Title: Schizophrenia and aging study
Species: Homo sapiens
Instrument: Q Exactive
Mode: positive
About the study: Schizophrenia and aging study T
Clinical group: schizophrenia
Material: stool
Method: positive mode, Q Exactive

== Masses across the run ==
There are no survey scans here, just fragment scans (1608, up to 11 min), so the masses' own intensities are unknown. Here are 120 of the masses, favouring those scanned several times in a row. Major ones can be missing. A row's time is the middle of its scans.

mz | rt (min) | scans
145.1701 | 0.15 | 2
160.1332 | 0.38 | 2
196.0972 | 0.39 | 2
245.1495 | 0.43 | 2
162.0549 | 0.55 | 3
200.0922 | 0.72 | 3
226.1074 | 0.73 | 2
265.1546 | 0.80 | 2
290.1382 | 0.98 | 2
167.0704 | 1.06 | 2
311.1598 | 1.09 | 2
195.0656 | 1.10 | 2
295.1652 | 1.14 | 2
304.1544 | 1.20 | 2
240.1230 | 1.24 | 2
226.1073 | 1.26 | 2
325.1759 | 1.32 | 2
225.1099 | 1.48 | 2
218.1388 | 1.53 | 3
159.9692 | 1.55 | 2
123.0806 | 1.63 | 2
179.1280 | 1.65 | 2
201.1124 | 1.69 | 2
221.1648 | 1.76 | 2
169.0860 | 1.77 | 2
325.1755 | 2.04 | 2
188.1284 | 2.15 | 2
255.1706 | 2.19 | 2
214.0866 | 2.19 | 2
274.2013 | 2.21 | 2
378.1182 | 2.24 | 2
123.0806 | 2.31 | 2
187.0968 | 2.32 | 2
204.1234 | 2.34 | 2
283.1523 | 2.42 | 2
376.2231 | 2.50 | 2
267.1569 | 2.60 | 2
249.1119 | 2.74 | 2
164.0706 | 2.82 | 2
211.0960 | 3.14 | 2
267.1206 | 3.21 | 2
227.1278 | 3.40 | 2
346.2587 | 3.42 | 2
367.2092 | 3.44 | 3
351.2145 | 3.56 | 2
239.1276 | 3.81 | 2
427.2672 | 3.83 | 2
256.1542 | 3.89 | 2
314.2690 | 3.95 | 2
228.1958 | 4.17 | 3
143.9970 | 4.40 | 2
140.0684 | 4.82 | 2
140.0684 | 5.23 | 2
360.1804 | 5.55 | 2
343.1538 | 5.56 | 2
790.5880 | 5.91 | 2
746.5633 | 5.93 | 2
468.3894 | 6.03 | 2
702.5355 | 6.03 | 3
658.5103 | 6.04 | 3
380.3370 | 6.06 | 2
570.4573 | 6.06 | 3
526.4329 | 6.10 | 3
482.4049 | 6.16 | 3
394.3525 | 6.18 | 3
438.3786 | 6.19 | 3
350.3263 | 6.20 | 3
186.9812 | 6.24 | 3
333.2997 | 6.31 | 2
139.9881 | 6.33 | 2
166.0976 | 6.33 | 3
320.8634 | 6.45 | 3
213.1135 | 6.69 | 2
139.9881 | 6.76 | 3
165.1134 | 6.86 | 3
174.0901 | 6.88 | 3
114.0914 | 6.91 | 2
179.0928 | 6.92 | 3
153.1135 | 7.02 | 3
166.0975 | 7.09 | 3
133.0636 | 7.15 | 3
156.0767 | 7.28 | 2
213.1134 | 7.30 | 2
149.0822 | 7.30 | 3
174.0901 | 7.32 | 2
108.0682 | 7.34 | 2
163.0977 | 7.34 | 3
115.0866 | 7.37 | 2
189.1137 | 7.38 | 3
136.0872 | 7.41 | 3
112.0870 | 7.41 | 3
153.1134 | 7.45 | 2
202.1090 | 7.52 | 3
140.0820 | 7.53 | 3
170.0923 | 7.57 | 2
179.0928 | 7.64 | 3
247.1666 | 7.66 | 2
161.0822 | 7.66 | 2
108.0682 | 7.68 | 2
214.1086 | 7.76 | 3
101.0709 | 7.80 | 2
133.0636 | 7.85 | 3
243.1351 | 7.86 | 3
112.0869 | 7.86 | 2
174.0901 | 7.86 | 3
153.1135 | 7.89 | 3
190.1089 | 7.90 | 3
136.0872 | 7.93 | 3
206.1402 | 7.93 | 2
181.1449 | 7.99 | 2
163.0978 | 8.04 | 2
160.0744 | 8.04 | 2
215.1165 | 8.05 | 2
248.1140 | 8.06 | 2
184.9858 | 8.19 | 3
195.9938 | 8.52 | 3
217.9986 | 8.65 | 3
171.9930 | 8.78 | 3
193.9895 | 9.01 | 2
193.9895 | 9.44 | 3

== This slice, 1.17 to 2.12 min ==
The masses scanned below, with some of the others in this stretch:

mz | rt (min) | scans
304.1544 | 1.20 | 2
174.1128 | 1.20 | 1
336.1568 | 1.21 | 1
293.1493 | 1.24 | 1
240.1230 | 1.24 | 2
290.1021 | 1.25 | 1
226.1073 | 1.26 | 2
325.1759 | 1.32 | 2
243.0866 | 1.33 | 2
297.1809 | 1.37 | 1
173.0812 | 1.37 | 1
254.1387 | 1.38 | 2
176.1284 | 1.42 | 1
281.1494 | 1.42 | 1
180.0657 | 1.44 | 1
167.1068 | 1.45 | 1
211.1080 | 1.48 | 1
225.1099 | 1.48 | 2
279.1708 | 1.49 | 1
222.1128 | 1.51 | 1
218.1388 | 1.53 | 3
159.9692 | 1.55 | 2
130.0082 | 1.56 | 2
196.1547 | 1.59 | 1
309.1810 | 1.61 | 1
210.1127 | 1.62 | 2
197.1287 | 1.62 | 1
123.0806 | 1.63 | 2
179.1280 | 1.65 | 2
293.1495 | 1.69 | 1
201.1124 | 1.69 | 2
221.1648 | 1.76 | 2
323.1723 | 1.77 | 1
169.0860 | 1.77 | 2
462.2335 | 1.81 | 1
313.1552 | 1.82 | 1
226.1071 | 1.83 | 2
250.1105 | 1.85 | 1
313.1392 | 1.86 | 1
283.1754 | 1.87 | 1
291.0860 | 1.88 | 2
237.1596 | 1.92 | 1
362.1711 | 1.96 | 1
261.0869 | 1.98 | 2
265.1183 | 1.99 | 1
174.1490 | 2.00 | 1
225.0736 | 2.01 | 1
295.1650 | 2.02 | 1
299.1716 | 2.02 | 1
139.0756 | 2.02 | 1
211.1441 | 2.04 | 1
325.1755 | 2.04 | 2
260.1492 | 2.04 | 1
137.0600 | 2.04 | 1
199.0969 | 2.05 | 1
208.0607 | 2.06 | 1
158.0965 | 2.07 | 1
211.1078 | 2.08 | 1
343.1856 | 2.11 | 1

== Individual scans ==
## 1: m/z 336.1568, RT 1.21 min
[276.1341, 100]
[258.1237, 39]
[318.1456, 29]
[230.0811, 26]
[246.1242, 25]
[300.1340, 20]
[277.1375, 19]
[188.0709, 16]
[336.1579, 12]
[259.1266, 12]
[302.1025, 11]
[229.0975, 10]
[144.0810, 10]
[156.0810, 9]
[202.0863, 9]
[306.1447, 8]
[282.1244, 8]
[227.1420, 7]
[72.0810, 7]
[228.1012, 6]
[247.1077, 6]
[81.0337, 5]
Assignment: Ion C16H22N3O5+, likely [M+H]+ of C16H21N3O5; structure open. Confidence 0.90.
Annotated peaks:
72.0810: C4H10N+
81.0337: C5H5O+
144.0810: C10H10N+ (C6H12N2O5 lost)
156.0810: C11H10N+ (C5H12N2O5 lost)
188.0709: C11H10NO2+ (C5H12N2O3 lost)
202.0863: C12H12NO2+ (C4H10N2O3 lost)
228.1012: C14H14NO2+ (C2H8N2O3 lost)
229.0975: C13H13N2O2+ (C3H9NO3 lost)
230.0811: C13H12NO3+ (C3H10N2O2 lost)
246.1242: C13H16N3O2+ (C3H6O3 lost)
247.1077: C13H15N2O3+ (C3H7NO2 lost)
258.1237: C14H16N3O2+ (C2H6O3 lost)
276.1341: C14H18N3O3+ (C2H4O2 lost)
282.1244: C16H16N3O2+ (3 H2O lost)
300.1340: C16H18N3O3+ (2 H2O lost)
306.1447: C15H20N3O4+ (CH2O lost)
318.1456: C16H20N3O4+ (H2O lost)
336.1579: C16H22N3O5+ precursor

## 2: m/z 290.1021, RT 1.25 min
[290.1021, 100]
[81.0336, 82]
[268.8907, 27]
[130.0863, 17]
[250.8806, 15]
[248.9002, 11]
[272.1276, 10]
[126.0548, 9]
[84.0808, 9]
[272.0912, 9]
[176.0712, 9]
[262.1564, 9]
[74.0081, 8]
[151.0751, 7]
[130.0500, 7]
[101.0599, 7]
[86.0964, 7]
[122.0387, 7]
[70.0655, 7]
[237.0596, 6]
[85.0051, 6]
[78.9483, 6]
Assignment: Ion C15H16NO5+, likely [M+H]+ of C15H15NO5; structure open. Confidence 0.80.
Annotated peaks:
70.0655: C4H8N+
81.0336: C5H5O+
84.0808: C5H10N+
101.0599: C5H9O2+ (C10H7NO3 lost)
126.0548: C6H8NO2+ (C9H8O3 lost)
130.0500: C5H8NO3+ (C10H8O2 lost)
151.0751: C9H11O2+ (C6H5NO3 lost)
176.0712: C10H10NO2+ (C5H6O3 lost)
272.0912: C15H14NO4+ (H2O lost)
290.1021: C15H16NO5+ precursor

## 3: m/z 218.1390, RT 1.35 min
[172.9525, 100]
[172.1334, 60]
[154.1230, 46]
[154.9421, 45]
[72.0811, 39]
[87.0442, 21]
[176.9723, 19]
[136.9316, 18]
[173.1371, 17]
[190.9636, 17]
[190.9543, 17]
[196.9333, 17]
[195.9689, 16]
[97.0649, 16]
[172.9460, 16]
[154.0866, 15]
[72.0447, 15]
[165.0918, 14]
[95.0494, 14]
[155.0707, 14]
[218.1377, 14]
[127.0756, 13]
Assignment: Tentative composition C10H20NO4+.

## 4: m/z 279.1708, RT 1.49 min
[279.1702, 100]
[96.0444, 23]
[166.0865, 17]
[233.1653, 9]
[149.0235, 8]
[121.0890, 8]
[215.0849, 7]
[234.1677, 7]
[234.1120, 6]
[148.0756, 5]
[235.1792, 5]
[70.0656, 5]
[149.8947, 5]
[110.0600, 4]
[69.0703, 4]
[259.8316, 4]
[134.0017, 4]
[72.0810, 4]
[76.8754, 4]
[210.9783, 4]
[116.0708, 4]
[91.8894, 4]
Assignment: Ion C15H23N2O3+, likely [M+H]+ of C15H22N2O3; structure open. Confidence 0.70.
Annotated peaks:
69.0703: C5H9+
70.0656: C4H8N+
72.0810: C4H10N+
96.0444: C5H6NO+ (C10H17NO2 lost)
110.0600: C6H8NO+ (C9H15NO2 lost)
116.0708: C5H10NO2+ (C10H13NO lost)
121.0890: C8H11N+•
148.0756: C9H10NO+ (C6H13NO2 lost)
149.0235: C8H5O3+ (C7H18N2 lost)
166.0865: C9H12NO2+ (C6H11NO lost)
233.1653: C14H21N2O+ (CH2O2 lost)
234.1120: C13H16NO3+ (C2H7N lost)
279.1702: C15H23N2O3+ precursor

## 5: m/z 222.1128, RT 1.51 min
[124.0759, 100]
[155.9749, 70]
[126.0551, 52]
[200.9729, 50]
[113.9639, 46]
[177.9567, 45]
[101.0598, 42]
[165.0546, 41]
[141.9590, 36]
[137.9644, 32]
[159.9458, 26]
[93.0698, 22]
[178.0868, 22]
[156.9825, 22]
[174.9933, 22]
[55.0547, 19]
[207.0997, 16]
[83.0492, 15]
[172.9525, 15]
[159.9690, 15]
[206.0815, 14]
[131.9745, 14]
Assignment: Ion C12H16NO3+, likely [M+H]+ of C12H15NO3; structure open. Much of the strong signal is not assigned to this ion.

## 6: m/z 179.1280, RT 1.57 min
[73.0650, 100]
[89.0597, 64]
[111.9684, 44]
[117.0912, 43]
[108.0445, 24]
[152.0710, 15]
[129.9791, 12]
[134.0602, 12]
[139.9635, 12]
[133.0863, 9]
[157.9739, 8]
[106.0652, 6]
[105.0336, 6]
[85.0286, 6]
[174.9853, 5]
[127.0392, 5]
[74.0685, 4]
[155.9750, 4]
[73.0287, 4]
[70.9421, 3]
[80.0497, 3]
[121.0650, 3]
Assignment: [M+H]+ of C8H18O4; a weak lead is 2-[2-(2-Ethoxyethoxy)ethoxy]ethanol, CCOCCOCCOCCO or something close to it. Confidence 0.62.
Ranked candidates for C8H18O4 [M+H]+:
2-[2-(2-Ethoxyethoxy)ethoxy]ethanol, CCOCCOCCOCCO 43%
not listed 57%
Annotated peaks:
73.0650: C4H9O+ (C4H10O3 lost)
85.0286: C4H5O2+
89.0597: C4H9O2+ (C4H10O2 lost)
117.0912: C6H13O2+ (C2H6O2 lost)
133.0863: C6H13O3+ (C2H6O lost)

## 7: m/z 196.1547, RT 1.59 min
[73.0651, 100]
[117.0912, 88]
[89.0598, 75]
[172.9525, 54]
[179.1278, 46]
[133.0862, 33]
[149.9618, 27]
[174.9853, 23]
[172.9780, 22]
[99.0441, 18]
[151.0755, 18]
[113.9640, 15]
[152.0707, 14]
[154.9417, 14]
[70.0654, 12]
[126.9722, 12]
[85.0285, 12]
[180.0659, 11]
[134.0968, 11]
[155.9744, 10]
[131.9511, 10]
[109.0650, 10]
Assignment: Elutes with scan 6, and together they fit one molecule, C8H18O4, as [M+H]+ there and [M+NH4]+ here. Likely 2-[2-(2-Ethoxyethoxy)ethoxy]ethanol, CCOCCOCCOCCO (C8H18O4, [M+NH4]+). Confidence 0.73.
Ranked candidates for C8H18O4 [M+NH4]+:
2-[2-(2-Ethoxyethoxy)ethoxy]ethanol, CCOCCOCCOCCO 73%
not listed 27%
Annotated peaks:
73.0651: C4H9O+ (piece *CCOCC)
85.0285: C4H5O2+
89.0598: C4H9O2+
99.0441: C5H7O2+
117.0912: C6H13O2+ (piece *CCOCCOCC)
133.0862: C6H13O3+
179.1278: C8H19O4+ (NH3 lost)

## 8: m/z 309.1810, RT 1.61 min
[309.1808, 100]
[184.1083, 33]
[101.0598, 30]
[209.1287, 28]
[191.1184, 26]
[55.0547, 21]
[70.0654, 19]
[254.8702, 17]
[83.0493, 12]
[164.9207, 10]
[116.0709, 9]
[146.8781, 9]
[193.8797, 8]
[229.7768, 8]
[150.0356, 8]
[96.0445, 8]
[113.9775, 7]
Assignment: Tentative composition C16H25N2O4+. A better scan would help confirm this. Confidence 0.73.
Annotated peaks:
55.0547: C4H7+
70.0654: C4H8N+
83.0493: C5H7O+
96.0445: C5H6NO+
101.0598: C5H9O2+
116.0709: C5H10NO2+ (C11H15NO2 lost)
191.1184: C11H15N2O+ (C5H10O3 lost)
209.1287: C11H17N2O2+ (C5H8O2 lost)
309.1808: C16H25N2O4+ precursor

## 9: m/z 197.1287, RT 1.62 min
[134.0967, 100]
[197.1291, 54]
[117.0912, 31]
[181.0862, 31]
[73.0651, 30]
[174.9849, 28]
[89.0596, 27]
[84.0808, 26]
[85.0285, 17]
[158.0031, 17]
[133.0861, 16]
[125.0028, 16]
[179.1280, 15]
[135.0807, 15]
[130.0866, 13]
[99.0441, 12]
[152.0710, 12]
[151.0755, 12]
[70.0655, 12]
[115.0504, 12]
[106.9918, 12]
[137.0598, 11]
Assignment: Tentative composition C10H17N2O2+. Confidence 0.83.
Annotated peaks:
70.0655: C4H8N+ (C6H9NO2 lost)
73.0651: C4H9O+ (C6H8N2O lost)
84.0808: C5H10N+ (C5H7NO2 lost)
85.0285: C4H5O2+ (C6H12N2 lost)
99.0441: C5H7O2+ (C5H10N2 lost)
115.0504: C4H7N2O2+ (C6H10 lost)
117.0912: C6H13O2+ (C4H4N2 lost)
130.0866: C6H12NO2+ (C4H5N lost)
134.0967: C9H12N+ (CH5NO2 lost)
135.0807: C9H11O+ (CH6N2O lost)
137.0598: C8H9O2+ (C2H8N2 lost)
151.0755: C9H11O2+ (CH6N2 lost)
152.0710: C8H10NO2+ (C2H7N lost)
197.1291: C10H17N2O2+ precursor

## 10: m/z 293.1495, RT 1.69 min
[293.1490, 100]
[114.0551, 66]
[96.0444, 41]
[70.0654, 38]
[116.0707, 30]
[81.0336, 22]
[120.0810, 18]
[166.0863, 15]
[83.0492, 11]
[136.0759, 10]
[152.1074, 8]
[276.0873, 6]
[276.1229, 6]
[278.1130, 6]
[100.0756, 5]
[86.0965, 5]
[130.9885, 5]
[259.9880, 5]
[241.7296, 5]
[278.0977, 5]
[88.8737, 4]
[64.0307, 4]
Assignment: Ion C15H21N2O4+, likely [M+H]+ of C15H20N2O4; structure open. A better scan would help confirm this. Confidence 0.77.
Annotated peaks:
70.0654: C4H8N+
81.0336: C5H5O+
83.0492: C5H7O+
86.0965: C5H12N+
96.0444: C5H6NO+ (C10H15NO3 lost)
100.0756: C5H10NO+ (C10H11NO3 lost)
114.0551: C5H8NO2+ (C10H13NO2 lost)
116.0707: C5H10NO2+ (C10H11NO2 lost)
120.0810: C8H10N+ (C7H11NO4 lost)
136.0759: C8H10NO+ (C7H11NO3 lost)
152.1074: C9H14NO+ (C6H7NO3 lost)
166.0863: C9H12NO2+ (C6H9NO2 lost)
276.1229: C15H18NO4+ (NH3 lost)
293.1490: C15H21N2O4+ precursor

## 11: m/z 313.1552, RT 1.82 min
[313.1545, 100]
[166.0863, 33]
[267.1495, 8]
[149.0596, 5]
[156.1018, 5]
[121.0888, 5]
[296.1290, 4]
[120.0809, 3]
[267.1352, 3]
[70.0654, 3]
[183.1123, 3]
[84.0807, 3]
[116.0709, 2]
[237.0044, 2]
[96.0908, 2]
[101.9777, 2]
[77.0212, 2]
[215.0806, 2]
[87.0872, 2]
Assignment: [M+H]+ of C18H20N2O3; probably Phe-Phe, NC(Cc1ccccc1)C(=O)NC(Cc1ccccc1)C(=O)O or a near isomer. Confidence 0.87.
Annotated peaks:
70.0654: C4H8N+
84.0807: C5H10N+
116.0709: C5H10NO2+ (C13H11NO lost)
120.0809: C8H10N+ (C10H11NO3 lost)
121.0888: C8H11N+•
149.0596: C9H9O2+ (C9H12N2O lost)
156.1018: C8H14NO2+ (C10H7NO lost)
166.0863: C9H12NO2+ (C9H9NO lost)
183.1123: C9H15N2O2+ (C9H6O lost)
215.0806: C12H11N2O2+ (C6H10O lost)
267.1495: C17H19N2O+ (CH2O2 lost)
296.1290: C18H18NO3+ (NH3 lost)
313.1545: C18H21N2O3+ precursor

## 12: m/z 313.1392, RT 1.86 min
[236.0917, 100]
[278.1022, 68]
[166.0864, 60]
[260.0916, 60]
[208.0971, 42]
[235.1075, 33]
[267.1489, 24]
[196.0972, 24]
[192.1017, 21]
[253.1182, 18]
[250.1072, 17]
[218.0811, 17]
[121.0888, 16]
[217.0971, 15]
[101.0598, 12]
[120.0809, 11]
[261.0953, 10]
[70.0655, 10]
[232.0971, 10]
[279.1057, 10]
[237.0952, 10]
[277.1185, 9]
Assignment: Ion C14H21N2O6+, likely [M+H]+ of C14H20N2O6; structure open. A better scan would help confirm this. Confidence 0.78.
Annotated peaks:
70.0655: C4H8N+
101.0598: C5H9O2+
120.0809: C8H10N+ (C6H11NO6 lost)
121.0888: C8H11N+•
166.0864: C9H12NO2+ (C5H9NO4 lost)
192.1017: C11H14NO2+ (C3H7NO4 lost)
196.0972: C10H14NO3+ (C4H7NO3 lost)
208.0971: C11H14NO3+ (C3H7NO3 lost)
217.0971: C12H13N2O2+
218.0811: C12H12NO3+
232.0971: C13H14NO3+
235.1075: C12H15N2O3+ (C2H6O3 lost)
236.0917: C12H14NO4+ (C2H7NO2 lost)
250.1072: C13H16NO4+ (CH5NO2 lost)
253.1182: C12H17N2O4+ (C2H4O2 lost)
260.0916: C14H14NO4+ (2 H2O + NH3 lost)
277.1185: C14H17N2O4+ (2 H2O lost)
278.1022: C14H16NO5+ (H2O + NH3 lost)

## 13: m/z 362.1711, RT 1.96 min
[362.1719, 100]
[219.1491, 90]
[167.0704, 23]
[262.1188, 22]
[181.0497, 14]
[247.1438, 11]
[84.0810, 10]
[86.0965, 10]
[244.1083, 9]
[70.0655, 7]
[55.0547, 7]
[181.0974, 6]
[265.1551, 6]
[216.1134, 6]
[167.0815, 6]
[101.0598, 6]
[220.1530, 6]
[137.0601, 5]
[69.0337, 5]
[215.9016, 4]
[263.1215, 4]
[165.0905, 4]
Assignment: Formula candidates: C18H24N3O5+ 0.65. If right, neutral C18H23N3O5, [M+H]+. Assuming C18H24N3O5+: assigned ions: 265.1551 C14H21N2O3+, 262.1188 C13H16N3O3+, 247.1438 C14H19N2O2+, 244.1083 C13H14N3O2+, 219.1491 C13H19N2O+, 216.1134 C12H14N3O+, 181.0974 C9H13N2O2+, 181.0497 C9H9O4+, 167.0815 C8H11N2O2+, 167.0704 C9H11O3+, 165.0905 C10H13O2+, 137.0601 C8H9O2+, 101.0598 C5H9O2+, 86.0965 C5H12N+, 84.0810 C5H10N+, 70.0655 C4H8N+, 69.0337 C4H5O+, 55.0547 C4H7+. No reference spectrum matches.

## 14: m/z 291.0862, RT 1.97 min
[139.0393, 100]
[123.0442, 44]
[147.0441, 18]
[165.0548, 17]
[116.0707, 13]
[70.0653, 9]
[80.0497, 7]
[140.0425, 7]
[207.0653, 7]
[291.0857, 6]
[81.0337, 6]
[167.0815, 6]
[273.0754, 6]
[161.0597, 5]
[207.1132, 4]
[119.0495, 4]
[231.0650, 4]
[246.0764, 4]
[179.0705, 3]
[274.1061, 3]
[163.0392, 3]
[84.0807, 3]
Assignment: Likely epicatechin, Oc1cc(O)c2c(c1)OC(c1ccc(O)c(O)c1)C(O)C2 (C15H14O6, [M+H]+). Confidence 0.80.
Ranked candidates for C15H14O6 [M+H]+:
epicatechin, Oc1cc(O)c2c(c1)OC(c1ccc(O)c(O)c1)C(O)C2 80%
not listed 20%
Annotated peaks:
81.0337: C5H5O+
123.0442: C7H7O2+ (C8H8O4 lost)
139.0393: C7H7O3+ (C8H8O3 lost)
147.0441: C9H7O2+ (C6H8O4 lost)
161.0597: C10H9O2+ (C5H6O4 lost)
165.0548: C9H9O3+ (C6H6O3 lost)
207.0653: C11H11O4+ (C4H4O2 lost)
273.0754: C15H13O5+ (H2O lost)
291.0857: C15H15O6+ precursor

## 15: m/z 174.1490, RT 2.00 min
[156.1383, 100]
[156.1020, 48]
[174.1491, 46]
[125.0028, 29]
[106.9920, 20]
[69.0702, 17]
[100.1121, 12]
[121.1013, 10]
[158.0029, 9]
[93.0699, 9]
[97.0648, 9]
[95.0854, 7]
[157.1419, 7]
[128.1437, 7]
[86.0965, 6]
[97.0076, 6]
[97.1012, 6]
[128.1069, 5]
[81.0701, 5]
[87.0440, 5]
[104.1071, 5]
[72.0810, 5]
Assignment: Ion C9H20NO2+, likely [M+H]+ of C9H19NO2; structure open. Confidence 0.90.
Ranked candidates for C9H19NO2 [M+H]+:
9-aminononanoic acid, NCCCCCCCCC(=O)O 18%
not listed 82%
Annotated peaks:
69.0702: C5H9+ (C4H11NO2 lost)
72.0810: C4H10N+ (C5H10O2 lost)
81.0701: C6H9+
86.0965: C5H12N+ (C4H8O2 lost)
87.0440: C4H7O2+ (C5H13N lost)
93.0699: C7H9+
95.0854: C7H11+
97.0648: C6H9O+
97.1012: C7H13+ (C2H7NO2 lost)
100.1121: C6H14N+ (C3H6O2 lost)
104.1071: C5H14NO+ (C4H6O lost)
121.1013: C9H13+ (2 H2O + NH3 lost)
128.1069: C7H14NO+ (C2H6O lost)
128.1437: C8H18N+ (CH2O2 lost)
156.1383: C9H18NO+ (H2O lost)
174.1491: C9H20NO2+ precursor

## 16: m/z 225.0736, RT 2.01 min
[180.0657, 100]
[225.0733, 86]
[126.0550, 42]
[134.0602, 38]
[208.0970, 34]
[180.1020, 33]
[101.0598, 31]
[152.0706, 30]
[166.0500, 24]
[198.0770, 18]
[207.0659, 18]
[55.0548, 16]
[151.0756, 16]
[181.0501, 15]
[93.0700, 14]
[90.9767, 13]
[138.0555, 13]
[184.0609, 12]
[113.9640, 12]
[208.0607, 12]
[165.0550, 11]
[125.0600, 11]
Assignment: Tentative composition C9H14NaO5+. Another ion of the same compound would help confirm this. Much of the strong signal is not assigned to this ion.

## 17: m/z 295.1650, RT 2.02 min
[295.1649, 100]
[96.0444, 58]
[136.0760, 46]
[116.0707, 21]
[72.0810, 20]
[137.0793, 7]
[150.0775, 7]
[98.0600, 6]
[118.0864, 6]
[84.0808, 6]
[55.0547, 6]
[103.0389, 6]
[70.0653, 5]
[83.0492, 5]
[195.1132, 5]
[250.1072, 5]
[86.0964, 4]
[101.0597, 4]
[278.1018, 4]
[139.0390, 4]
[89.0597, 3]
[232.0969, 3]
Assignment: Ion C15H23N2O4+, likely [M+H]+ of C15H22N2O4; structure open. Confidence 0.93.
Ranked candidates for C15H22N2O4 [M+H]+:
H-Tyr-Ile-OH, CCC(C)C(NC(=O)C(N)Cc1ccc(O)cc1)C(=O)O 11%
H-Tyr-Leu-OH, CC(C)CC(NC(=O)C(N)Cc1ccc(O)cc1)C(=O)O 10%
not listed 79%
Annotated peaks:
55.0547: C4H7+
70.0653: C4H8N+
72.0810: C4H10N+
83.0492: C5H7O+
84.0808: C5H10N+
86.0964: C5H12N+
96.0444: C5H6NO+ (C10H17NO3 lost)
98.0600: C5H8NO+ (C10H15NO3 lost)
101.0597: C5H9O2+ (C10H14N2O2 lost)
103.0389: C4H7O3+ (C11H16N2O lost)
116.0707: C5H10NO2+ (C10H13NO2 lost)
118.0864: C5H12NO2+ (C10H11NO2 lost)
136.0760: C8H10NO+ (C7H13NO3 lost)
139.0390: C7H7O3+ (C8H16N2O lost)
195.1132: C10H15N2O2+ (C5H8O2 lost)
232.0969: C13H14NO3+
250.1072: C13H16NO4+ (C2H7N lost)
295.1649: C15H23N2O4+ precursor

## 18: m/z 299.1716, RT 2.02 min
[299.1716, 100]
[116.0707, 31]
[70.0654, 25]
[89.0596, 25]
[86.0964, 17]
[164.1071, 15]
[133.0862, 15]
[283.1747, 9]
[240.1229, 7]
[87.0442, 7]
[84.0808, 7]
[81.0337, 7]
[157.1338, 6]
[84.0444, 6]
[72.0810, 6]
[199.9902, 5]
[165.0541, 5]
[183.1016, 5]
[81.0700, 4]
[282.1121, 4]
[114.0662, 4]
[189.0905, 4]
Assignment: Tentative composition C13H23N4O4+. This spectrum alone may not be enough to confirm it. Confidence 0.72.
Ranked candidates for C13H22N4O4 [M+H]+:
CCCC(=O)NC(CCCN=C1NC(=O)C(C)N1)C(=O)O (in silico) 11%
not listed 89%
Annotated peaks:
70.0654: C4H8N+
72.0810: C4H10N+
81.0337: C5H5O+
81.0700: C6H9+
84.0444: C4H6NO+
84.0808: C5H10N+
86.0964: C5H12N+
87.0442: C4H7O2+
89.0596: C4H9O2+
114.0662: C4H8N3O+ (C9H15NO3 lost)
116.0707: C5H10NO2+ (C8H13N3O2 lost)
133.0862: C6H13O3+ (C7H10N4O lost)
157.1338: C8H17N2O+ (C5H6N2O3 lost)
164.1071: C10H14NO+ (C3H9N3O3 lost)
165.0541: C9H9O3+ (C4H14N4O lost)
183.1016: C10H15O3+ (C3H8N4O lost)
240.1229: C12H18NO4+ (CH5N3 lost)
299.1716: C13H23N4O4+ precursor

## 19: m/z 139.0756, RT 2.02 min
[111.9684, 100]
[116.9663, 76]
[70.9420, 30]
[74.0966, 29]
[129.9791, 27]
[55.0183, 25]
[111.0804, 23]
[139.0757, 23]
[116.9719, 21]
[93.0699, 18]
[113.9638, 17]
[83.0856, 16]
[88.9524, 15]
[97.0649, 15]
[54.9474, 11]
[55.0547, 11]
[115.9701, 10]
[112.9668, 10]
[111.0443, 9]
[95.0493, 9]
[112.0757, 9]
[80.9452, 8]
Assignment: Ion formula C8H11O2+; adduct and structure open. May be an in-source fragment. Much of the strong signal is not assigned to this ion.

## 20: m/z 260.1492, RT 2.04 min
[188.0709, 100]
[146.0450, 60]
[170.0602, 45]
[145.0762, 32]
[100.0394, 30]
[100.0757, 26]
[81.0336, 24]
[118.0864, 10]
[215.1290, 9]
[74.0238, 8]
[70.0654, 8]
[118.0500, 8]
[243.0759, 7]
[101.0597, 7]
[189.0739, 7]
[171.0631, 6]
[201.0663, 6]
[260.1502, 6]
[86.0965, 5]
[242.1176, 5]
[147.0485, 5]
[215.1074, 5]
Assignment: Ion C12H22NO5+, likely [M+H]+ of C12H21NO5; structure open.

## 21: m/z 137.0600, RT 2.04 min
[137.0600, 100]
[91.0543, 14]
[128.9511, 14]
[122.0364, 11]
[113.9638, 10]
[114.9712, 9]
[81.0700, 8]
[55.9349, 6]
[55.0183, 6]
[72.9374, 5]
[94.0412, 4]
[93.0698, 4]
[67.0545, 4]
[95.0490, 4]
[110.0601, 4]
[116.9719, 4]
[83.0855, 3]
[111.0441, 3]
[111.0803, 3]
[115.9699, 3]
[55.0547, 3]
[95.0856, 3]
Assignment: Ion C8H9O2+, likely [M+H]+ of C8H8O2; structure open.

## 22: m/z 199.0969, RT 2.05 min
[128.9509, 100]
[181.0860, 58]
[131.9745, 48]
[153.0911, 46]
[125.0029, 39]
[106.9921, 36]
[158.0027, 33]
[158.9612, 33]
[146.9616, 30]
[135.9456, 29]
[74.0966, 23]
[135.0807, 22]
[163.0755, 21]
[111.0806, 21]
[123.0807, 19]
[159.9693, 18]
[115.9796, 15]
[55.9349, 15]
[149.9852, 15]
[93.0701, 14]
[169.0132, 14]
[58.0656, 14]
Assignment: Ion C10H15O4+, likely [M+H]+ of C10H14O4; structure open. Much of the strong signal is not assigned to this ion.

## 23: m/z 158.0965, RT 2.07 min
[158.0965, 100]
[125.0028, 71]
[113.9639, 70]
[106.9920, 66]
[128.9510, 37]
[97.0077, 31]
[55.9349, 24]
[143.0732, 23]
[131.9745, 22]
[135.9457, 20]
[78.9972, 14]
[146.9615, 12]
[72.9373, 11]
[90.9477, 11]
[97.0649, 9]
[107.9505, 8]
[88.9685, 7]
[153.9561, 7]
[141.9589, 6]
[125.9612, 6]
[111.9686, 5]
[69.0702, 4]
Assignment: Tentative composition C11H12N+. This spectrum alone may not be enough to confirm it. Much of the strong signal is not assigned to this ion.

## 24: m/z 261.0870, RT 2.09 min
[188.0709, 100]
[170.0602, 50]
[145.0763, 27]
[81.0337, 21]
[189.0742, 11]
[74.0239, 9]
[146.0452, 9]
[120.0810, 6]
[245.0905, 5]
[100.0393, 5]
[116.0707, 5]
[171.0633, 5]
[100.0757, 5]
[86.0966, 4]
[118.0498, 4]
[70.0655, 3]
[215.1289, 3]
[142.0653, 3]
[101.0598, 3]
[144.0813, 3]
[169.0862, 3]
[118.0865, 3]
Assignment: Tentatively O=C(O)C1Cc2c([nH]c3ccccc23)C(C(=O)O)N1 (C13H12N2O4, [M+H]+). Confidence 0.69.
Ranked candidates for C13H12N2O4 [M+H]+:
O=C(O)C1Cc2c([nH]c3ccccc23)C(C(=O)O)N1 69%
not listed 31%
Annotated peaks:
74.0239: C2H4NO2+ (C11H9NO2 lost)
81.0337: C5H5O+ (C8H8N2O3 lost)
100.0393: C4H6NO2+ (C9H7NO2 lost)
120.0810: C8H10N+ (C5H3NO4 lost)
145.0763: C9H9N2+ (C4H4O4 lost)
146.0452: C5H8NO4+ (C8H5N lost)
170.0602: C11H8NO+ (C2H5NO3 lost)
188.0709: C11H10NO2+ (C2H3NO2 lost)

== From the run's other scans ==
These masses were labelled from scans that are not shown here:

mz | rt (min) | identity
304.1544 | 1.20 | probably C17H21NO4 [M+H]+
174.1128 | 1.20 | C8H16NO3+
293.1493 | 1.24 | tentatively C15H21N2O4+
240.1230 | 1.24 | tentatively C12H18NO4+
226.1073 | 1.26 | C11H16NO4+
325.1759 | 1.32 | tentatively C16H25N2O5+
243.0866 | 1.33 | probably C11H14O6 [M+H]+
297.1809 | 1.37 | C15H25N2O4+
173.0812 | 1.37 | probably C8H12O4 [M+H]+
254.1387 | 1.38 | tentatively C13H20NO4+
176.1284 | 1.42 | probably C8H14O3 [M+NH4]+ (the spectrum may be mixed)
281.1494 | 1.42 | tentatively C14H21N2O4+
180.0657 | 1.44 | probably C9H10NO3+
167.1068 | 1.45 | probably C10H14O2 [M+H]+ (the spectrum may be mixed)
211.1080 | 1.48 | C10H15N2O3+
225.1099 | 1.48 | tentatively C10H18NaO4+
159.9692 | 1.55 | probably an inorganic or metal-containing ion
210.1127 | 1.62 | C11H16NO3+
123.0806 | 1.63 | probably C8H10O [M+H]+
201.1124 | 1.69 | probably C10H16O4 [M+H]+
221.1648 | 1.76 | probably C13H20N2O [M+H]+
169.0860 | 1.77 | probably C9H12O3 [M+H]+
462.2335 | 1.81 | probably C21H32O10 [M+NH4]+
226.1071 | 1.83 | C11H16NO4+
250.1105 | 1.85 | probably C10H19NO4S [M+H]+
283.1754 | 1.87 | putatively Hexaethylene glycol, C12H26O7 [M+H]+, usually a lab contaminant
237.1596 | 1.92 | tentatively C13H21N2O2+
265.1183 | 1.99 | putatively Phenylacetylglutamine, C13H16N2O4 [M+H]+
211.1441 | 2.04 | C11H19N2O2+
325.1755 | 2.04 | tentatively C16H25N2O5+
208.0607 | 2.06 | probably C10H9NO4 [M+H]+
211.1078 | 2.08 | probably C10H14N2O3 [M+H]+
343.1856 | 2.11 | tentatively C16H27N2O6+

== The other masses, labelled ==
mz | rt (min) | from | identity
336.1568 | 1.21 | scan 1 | probably C16H21N3O5 [M+H]+
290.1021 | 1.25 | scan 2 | probably C15H15NO5 [M+H]+
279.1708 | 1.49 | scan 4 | probably C15H22N2O3 [M+H]+
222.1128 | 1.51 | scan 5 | probably C12H15NO3 [M+H]+ (the spectrum may be mixed)
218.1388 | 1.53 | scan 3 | tentatively C10H20NO4+
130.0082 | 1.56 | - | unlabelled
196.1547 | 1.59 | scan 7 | likely 2-[2-(2-Ethoxyethoxy)ethoxy]ethanol, C8H18O4 [M+NH4]+, usually a lab contaminant
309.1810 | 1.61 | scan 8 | tentatively C16H25N2O4+
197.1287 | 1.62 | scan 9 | tentatively C10H17N2O2+
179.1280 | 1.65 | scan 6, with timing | probably [M+H]+ of the molecule that gives 196.1547 (likely 2-[2-(2-Ethoxyethoxy)ethoxy]ethanol), usually a lab contaminant
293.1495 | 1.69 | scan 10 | probably C15H20N2O4 [M+H]+
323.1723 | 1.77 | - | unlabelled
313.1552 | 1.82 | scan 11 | likely Phe-Phe or an isomer, C18H20N2O3 [M+H]+
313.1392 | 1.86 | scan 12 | probably C14H20N2O6 [M+H]+
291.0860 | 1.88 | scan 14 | likely epicatechin, C15H14O6 [M+H]+
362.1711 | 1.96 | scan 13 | unlabelled
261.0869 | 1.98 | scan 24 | tentatively O=C(O)C1Cc2c([nH]c3ccccc23)C(C(=O)O)N1, C13H12N2O4 [M+H]+
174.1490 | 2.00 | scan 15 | probably C9H19NO2 [M+H]+
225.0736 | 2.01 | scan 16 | tentatively C9H14NaO5+ (the spectrum may be mixed)
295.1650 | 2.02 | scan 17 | probably C15H22N2O4 [M+H]+
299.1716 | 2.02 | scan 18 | tentatively C13H23N4O4+
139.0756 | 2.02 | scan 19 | probably C8H11O2+ (the spectrum may be mixed)
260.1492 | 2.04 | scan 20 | probably C12H21NO5 [M+H]+
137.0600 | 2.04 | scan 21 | probably C8H8O2 [M+H]+
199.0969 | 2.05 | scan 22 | probably C10H14O4 [M+H]+ (the spectrum may be mixed)
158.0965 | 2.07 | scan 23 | tentatively C11H12N+ (the spectrum may be mixed)

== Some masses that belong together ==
- At 1.59 min, 2 masses probably come from one molecule, likely 2-[2-(2-Ethoxyethoxy)ethoxy]ethanol (C8H18O4), usually a lab contaminant: 196.1547 [M+NH4]+ and 179.1280 [M+H]+.